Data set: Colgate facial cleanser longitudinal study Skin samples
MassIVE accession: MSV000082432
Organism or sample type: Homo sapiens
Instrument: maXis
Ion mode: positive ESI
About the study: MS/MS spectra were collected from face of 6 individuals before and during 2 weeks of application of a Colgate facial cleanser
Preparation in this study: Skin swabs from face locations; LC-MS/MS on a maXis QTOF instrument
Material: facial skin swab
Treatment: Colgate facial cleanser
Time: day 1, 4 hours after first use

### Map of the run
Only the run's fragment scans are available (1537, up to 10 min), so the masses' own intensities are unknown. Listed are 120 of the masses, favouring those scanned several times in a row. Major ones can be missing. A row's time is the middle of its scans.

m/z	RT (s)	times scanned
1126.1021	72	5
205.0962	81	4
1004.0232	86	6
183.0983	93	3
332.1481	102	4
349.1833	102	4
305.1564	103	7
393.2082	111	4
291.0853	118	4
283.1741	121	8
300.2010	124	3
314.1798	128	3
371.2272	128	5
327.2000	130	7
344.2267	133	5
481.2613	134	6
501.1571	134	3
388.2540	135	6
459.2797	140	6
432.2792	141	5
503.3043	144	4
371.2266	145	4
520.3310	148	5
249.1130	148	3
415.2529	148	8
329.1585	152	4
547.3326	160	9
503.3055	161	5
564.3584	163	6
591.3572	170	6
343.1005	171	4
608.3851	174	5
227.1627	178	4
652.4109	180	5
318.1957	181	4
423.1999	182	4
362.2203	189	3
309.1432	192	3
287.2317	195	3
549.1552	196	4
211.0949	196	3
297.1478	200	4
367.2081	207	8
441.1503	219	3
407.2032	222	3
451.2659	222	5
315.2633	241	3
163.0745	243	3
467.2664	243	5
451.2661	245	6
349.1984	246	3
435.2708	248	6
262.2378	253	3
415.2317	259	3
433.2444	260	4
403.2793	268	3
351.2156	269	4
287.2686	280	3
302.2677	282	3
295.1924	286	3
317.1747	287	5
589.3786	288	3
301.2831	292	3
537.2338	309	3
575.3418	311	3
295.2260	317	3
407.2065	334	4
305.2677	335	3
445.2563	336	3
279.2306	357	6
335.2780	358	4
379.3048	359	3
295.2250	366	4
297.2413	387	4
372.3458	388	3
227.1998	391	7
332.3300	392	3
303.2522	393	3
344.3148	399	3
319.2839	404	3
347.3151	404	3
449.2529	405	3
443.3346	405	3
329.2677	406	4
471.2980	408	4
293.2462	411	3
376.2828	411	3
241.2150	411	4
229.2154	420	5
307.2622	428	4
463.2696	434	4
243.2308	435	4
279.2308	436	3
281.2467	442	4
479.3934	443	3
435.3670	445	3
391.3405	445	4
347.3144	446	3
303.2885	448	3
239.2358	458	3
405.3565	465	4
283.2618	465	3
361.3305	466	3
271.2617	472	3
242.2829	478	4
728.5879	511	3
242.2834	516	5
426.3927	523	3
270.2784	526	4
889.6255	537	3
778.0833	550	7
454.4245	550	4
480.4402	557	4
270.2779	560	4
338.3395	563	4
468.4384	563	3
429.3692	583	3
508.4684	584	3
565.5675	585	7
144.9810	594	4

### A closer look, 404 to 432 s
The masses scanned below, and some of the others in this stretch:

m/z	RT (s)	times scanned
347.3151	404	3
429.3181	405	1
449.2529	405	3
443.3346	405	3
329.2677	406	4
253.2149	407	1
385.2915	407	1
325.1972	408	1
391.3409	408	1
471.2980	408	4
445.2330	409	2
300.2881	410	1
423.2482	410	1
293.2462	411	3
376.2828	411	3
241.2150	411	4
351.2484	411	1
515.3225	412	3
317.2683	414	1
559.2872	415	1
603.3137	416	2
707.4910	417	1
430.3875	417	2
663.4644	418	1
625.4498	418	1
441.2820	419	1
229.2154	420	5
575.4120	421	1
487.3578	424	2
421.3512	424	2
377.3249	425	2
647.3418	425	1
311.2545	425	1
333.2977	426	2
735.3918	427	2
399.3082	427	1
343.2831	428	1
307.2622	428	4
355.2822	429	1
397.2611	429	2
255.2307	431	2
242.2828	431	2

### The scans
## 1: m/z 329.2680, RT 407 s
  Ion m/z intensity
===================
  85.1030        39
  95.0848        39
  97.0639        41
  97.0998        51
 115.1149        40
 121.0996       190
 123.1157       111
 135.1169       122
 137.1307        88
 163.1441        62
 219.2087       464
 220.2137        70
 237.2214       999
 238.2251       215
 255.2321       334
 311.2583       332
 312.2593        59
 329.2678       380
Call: Likely the lipid MG 16:1 (C19H36O4, [M+H]+). (p = 0.77).
Peaks: 329.2678: precursor; 311.2583: C19H35O3+ (H2O lost); 255.2321: C16H31O2+ (C3H6O2 lost); 237.2214: C16H29O+ (C3H8O3 lost); 219.2087: C16H27+; 135.1169: C10H15+; 123.1157: C9H15+; 97.0998: C7H13+; 97.0639: C6H9O+

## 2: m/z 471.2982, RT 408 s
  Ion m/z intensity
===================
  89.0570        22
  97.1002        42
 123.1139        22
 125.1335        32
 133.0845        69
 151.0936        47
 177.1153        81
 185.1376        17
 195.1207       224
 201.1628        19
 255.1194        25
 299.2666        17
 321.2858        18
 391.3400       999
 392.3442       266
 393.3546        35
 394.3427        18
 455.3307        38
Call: Tentative composition C22H47O8S+. This ion alone may not settle the call. (p = 0.75).
Peaks: 391.3400: C22H47O5+ (SO3 lost); 195.1207: C12H19S+; 133.0845: C6H13O3+; 97.1002: C7H13+

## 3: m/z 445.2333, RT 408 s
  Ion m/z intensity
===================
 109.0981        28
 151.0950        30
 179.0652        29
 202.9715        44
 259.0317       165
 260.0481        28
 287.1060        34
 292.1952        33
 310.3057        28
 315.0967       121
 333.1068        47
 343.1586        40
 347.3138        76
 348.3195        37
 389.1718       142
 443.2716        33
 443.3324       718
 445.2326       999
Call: Tentative composition C20H39NaO7P+.

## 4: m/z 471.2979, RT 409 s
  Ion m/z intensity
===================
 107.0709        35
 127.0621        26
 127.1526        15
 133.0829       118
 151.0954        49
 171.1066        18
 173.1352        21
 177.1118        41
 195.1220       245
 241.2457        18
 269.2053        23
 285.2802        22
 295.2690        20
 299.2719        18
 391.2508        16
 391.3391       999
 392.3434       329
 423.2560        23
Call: Tentatively CCCCCCCCCCCCCCOCCOCCOCCOCCOS(=O)(=O)O or a related isomer (C22H46O8S, [M+H]+). (p = 0.70). Class: Organic sulfuric acids and derivatives.
Peaks: 391.3391: C22H47O5+ (SO3 lost); 195.1220: C8H19O5+; 177.1118: C8H17O4+; 151.0954: C6H15O4+

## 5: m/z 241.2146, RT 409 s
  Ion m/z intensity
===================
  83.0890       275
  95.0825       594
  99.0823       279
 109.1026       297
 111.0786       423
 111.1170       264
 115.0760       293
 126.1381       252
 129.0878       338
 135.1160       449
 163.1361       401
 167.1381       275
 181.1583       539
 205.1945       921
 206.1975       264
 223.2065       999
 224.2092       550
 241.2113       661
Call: Neutral losses: 2 H2O to 205.1945. Fragments with one fitting formula: 111.1170 C8H15+.

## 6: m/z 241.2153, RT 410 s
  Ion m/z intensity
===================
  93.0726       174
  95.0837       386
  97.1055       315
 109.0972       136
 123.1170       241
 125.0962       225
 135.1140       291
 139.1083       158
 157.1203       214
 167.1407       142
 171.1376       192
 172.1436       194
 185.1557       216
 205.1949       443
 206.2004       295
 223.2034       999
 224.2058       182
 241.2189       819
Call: Neutral losses: H2O to 223.2034, 2 H2O to 205.1949. Fragments with one fitting formula: 123.1170 C9H15+.

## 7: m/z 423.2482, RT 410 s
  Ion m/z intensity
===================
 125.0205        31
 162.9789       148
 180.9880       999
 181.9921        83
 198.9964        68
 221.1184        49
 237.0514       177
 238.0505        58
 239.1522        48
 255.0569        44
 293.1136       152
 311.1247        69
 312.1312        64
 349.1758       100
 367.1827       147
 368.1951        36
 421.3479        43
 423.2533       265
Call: Likely dibutyl 2-dibutoxyphosphorylbutanedioate, CCCCOC(=O)CC(C(=O)OCCCC)P(=O)(OCCCC)OCCCC (C20H39O7P, [M+H]+). (p = 0.73).
Structure candidates for C20H39O7P [M+H]+, most likely first: 0.73 dibutyl 2-dibutoxyphosphorylbutanedioate, CCCCOC(=O)CC(C(=O)OCCCC)P(=O)(OCCCC)OCCCC; 0.27 none of these
Peaks: 423.2533: precursor; 349.1758: C16H30O6P+ (C4H10O lost); 311.1247: C12H24O7P+ (C8H16 lost); 293.1136: C12H22O6P+ (C8H18O lost); 237.0514: C8H14O6P+ (C12H26O lost); 221.1184: C13H17O3+; 180.9880: C4H6O6P+; 162.9789: C4H4O5P+

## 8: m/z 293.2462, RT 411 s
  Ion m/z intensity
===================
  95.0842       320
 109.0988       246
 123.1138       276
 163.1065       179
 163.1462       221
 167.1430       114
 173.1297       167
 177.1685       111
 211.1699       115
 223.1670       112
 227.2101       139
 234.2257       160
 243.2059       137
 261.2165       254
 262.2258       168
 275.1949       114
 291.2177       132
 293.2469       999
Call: A weak lead: FA 18:3 methyl ester, C19H32O2, [M+H]+. Some main peaks are unassigned, so the spectrum may be mixed.

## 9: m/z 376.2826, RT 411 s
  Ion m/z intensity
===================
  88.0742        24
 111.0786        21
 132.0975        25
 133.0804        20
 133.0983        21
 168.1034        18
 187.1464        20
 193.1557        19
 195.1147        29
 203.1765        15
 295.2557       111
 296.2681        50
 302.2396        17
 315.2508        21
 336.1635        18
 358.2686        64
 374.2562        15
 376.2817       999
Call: Tentative composition C23H38NO3+. This scan alone may not settle the call.

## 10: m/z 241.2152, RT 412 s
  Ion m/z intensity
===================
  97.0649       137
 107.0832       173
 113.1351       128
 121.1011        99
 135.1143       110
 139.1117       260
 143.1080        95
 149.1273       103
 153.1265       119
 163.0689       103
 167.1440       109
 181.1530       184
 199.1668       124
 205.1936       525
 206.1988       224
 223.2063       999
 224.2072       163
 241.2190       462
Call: The ion is C15H29O2+. This scan alone may not settle the call. (p = 0.97).
Structure candidates for C15H28O2 [M+H]+, most likely first: 0.16 6-decyloxan-2-one, CCCCCCCCCCC1CCCC(=O)O1; 0.04 Cyclopentadecanolide, O=C1CCCCCCCCCCCCCCO1; 0.03 5-undecyloxolan-2-one, CCCCCCCCCCCC1CCC(=O)O1; 0.77 none of these
Peaks: 223.2063: C15H27O+ (H2O lost); 205.1936: C15H25+ (2 H2O lost); 167.1440: C11H19O+ (C4H10O lost); 153.1265: C10H17O+ (C5H12O lost); 139.1117: C9H15O+ (C6H14O lost); 121.1011: C9H13+; 97.0649: C6H9O+ (C9H20O lost)

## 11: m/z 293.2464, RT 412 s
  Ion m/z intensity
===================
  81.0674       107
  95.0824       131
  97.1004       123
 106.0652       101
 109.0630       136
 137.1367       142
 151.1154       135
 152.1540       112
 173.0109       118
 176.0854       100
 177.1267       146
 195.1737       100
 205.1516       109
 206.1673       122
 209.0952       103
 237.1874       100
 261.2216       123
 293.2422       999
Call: Neutral losses: CH4O to 261.2216. Fragments with one fitting formula: 97.1004 C7H13+.

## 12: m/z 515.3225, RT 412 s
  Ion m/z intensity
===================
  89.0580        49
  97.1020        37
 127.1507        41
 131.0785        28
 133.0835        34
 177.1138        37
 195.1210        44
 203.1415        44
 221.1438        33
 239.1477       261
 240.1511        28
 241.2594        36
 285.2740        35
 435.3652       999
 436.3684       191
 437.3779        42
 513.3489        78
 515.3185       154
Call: Tentative composition C24H51O9S+. This scan alone may not settle the call. (p = 0.72).
Structure candidates for C24H50O9S [M+H]+, most likely first: 0.24 CCCCCCCCCCCCCCOCCOCCOCCOCCOCCOS(=O)(=O)O; 0.76 none of these
Peaks: 515.3185: precursor; 435.3652: C24H51O6+ (SO3 lost); 203.1415: C14H19O+

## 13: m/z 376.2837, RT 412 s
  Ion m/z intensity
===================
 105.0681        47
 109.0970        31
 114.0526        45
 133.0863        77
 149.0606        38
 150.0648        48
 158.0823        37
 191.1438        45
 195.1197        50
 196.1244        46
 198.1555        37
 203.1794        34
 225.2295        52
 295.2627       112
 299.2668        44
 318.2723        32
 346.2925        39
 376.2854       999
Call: Tentative composition C23H38NO3+.

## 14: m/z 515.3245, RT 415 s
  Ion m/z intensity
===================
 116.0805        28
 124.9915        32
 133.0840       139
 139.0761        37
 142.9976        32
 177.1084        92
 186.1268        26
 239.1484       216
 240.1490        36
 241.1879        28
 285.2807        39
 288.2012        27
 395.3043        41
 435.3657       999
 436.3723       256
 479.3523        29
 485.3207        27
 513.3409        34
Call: Ion C24H51O9S+, likely [M+H]+ of C24H50O9S; structure open. This scan alone may not settle the call. (p = 0.70).
Structure candidates for C24H50O9S [M+H]+, most likely first: 0.24 CCCCCCCCCCCCCCOCCOCCOCCOCCOCCOS(=O)(=O)O; 0.76 none of these
Peaks: 435.3657: C24H51O6+ (SO3 lost); 239.1484: C10H23O6+

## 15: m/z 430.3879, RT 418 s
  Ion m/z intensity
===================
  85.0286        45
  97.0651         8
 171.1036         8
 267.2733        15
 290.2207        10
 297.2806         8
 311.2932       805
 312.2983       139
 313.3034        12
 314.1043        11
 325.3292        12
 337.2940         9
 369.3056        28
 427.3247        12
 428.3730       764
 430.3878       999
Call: Tentative composition C25H52NO4+.

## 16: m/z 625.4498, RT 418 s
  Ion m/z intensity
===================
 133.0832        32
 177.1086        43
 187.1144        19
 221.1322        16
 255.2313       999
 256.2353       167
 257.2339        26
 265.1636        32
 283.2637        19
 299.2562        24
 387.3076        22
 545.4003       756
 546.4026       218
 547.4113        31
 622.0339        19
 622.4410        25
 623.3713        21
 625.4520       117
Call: Ion C32H65O11+, likely [M+H]+ of C32H64O11; structure open. (p = 0.90).
Structure candidates for C32H64O11 [M+H]+, most likely first: 0.50 CCCCCCCCCCCCCC(=O)OCCOCCOCCOCCOCCOCCOCCOCCOCCO; 0.50 none of these
Peaks: 625.4520: precursor; 545.4003: C30H57O8+; 255.2313: C16H31O2+

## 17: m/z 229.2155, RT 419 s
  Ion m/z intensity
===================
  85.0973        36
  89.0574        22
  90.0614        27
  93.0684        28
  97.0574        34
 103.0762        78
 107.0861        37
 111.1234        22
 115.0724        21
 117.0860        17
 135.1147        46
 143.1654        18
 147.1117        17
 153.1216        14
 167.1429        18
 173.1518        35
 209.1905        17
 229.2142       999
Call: Ion C14H29O2+, likely [M+H]+ of C14H28O2; structure open.

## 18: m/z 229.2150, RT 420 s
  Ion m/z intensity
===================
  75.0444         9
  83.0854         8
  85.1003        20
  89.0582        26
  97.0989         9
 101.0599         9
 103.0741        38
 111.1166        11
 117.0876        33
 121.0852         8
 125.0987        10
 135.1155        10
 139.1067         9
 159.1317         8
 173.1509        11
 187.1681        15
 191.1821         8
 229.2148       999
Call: The ion is C14H29O2+. This scan alone may not settle the call.

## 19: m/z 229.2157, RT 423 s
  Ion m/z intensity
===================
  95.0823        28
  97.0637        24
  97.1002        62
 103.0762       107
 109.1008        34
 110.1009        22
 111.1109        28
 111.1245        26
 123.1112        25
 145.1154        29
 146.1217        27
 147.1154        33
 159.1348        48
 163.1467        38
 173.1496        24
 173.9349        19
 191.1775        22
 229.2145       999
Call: The ion is C14H29O2+.

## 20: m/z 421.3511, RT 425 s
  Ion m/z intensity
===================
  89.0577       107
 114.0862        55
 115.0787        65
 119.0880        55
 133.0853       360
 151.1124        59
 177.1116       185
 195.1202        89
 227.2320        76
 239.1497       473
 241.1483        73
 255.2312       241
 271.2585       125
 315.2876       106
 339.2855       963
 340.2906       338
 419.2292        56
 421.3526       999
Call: Tentative composition C23H49O6+. This scan alone may not settle the call.

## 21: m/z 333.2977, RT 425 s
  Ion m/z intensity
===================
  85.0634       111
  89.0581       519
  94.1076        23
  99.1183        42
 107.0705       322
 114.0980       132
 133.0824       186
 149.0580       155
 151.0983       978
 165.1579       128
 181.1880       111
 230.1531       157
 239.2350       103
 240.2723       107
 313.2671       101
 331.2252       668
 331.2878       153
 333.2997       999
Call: Ion C19H41O4+, likely [M+H]+ of C19H40O4; structure open. Some main peaks are unassigned, so the spectrum may be mixed.

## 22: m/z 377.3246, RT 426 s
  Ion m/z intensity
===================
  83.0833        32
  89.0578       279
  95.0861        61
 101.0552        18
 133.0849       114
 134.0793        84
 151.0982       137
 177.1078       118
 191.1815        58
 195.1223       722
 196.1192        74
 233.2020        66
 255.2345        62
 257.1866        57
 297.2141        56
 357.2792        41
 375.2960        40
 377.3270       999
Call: Ion C21H45O5+, likely [M+H]+ of C21H44O5; structure open. This scan alone may not settle the call. (p = 0.90).
Structure candidates for C21H44O5 [M+H]+, most likely first: 0.30 2-[2-[2-(2-tridecoxyethoxy)ethoxy]ethoxy]ethanol, CCCCCCCCCCCCCOCCOCCOCCOCCO; 0.04 1-[2-[2-[2-(2-pentoxyethoxy)ethoxy]ethoxy]ethoxy]octane, CCCCCCCCOCCOCCOCCOCCOCCCCC; 0.04 1-[2-[2-[2-(2-hexoxyethoxy)ethoxy]ethoxy]ethoxy]heptane, CCCCCCCOCCOCCOCCOCCOCCCCCC; 0.03 2-[2-[2-(2-tridecan-6-yloxyethoxy)ethoxy]ethoxy]ethanol, CCCCCCCC(CCCCC)OCCOCCOCCOCCO; 0.59 none of these
Peaks: 377.3270: precursor; 195.1223: C8H19O5+ (C13H26 lost); 95.0861: C7H11+

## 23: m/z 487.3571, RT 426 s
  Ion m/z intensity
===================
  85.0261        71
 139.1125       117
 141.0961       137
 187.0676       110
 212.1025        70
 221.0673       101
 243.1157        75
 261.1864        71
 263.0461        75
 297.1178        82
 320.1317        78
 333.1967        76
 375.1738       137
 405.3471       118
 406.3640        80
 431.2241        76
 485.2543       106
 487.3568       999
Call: Tentative composition C25H52NaO7+. This ion alone may not settle the call.

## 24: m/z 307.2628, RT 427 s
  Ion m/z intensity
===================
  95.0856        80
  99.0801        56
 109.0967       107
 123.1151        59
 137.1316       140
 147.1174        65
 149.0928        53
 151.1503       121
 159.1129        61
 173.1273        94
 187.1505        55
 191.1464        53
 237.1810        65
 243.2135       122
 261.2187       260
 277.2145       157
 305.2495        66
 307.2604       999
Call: Likely the lipid FA 18:3 ethyl ester (C20H34O2, [M+H]+).

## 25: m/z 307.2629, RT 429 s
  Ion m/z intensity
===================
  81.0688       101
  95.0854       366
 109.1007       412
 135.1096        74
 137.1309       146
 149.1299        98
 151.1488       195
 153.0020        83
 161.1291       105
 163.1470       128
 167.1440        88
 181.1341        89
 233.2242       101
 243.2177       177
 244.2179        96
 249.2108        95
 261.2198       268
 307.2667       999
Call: Neutral losses: C2H6O to 261.2198. Fragments with one fitting formula: 167.1440 C11H19O+, 151.1488 C11H19+, 109.1007 C8H13+, 95.0854 C7H11+.

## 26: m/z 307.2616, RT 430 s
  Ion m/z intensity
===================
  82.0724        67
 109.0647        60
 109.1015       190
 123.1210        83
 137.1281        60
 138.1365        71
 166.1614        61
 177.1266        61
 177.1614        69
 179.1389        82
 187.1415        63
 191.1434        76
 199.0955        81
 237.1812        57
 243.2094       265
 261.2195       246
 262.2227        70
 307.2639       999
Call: A weak lead: FA 18:3 ethyl ester, C20H34O2, [M+H]+.

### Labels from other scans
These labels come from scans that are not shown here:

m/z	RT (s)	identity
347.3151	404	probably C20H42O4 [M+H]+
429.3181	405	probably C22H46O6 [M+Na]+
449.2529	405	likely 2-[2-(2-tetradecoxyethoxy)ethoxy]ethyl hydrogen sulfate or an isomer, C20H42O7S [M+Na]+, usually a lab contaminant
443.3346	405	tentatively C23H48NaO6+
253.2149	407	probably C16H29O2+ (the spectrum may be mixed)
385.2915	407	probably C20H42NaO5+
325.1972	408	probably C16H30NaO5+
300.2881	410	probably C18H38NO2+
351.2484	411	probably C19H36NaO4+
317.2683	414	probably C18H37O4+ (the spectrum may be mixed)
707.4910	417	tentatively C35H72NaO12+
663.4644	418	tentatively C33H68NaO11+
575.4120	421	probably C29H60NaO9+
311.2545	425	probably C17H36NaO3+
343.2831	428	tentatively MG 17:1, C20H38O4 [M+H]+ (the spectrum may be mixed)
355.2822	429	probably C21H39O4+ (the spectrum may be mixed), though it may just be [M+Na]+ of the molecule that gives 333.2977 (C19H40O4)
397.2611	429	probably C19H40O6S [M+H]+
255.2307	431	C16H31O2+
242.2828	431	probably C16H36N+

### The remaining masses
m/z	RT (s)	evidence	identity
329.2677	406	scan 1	likely MG 16:1, C19H36O4 [M+H]+
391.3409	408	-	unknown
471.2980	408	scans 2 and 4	tentatively CCCCCCCCCCCCCCOCCOCCOCCOCCOS(=O)(=O)O or an isomer, C22H46O8S [M+H]+, usually a lab contaminant
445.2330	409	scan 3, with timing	probably [M+Na]+ of the molecule that gives 423.2482 (likely dibutyl 2-dibutoxyphosphorylbutanedioate), usually a lab contaminant
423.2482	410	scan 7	likely dibutyl 2-dibutoxyphosphorylbutanedioate, C20H39O7P [M+H]+, usually a lab contaminant
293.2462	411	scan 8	tentatively FA 18:3 methyl ester, C19H32O2 [M+H]+ (the spectrum may be mixed)
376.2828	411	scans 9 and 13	tentatively C23H38NO3+
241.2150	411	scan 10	probably C15H29O2+
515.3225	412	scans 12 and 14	probably C24H50O9S [M+H]+
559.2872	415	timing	probably [M+2Na-H]+ of the molecule that gives 515.3225 (C24H50O9S)
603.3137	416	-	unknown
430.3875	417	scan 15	tentatively C25H52NO4+
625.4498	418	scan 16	probably C32H64O11 [M+H]+
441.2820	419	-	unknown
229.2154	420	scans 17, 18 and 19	probably C14H28O2 [M+H]+
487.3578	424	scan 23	tentatively C25H52NaO7+
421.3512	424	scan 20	tentatively C23H49O6+
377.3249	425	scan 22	probably C21H44O5 [M+H]+
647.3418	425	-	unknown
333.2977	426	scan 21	probably C19H40O4 [M+H]+ (the spectrum may be mixed)
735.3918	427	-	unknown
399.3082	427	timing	probably [M+Na]+ of the molecule that gives 377.3249 (C21H44O5)
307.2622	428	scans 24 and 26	likely FA 18:3 ethyl ester, C20H34O2 [M+H]+

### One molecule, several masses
- At 410 s, 2 masses probably come from one molecule, likely dibutyl 2-dibutoxyphosphorylbutanedioate (C20H39O7P), usually a lab contaminant: 423.2482 [M+H]+ and 445.2330 [M+Na]+.
- At 412 s, 2 masses probably come from one molecule, C24H50O9S: 515.3225 [M+H]+ and 559.2872 [M+2Na-H]+.
- At 425 s, 2 masses probably come from one molecule, C21H44O5: 377.3249 [M+H]+ and 399.3082 [M+Na]+.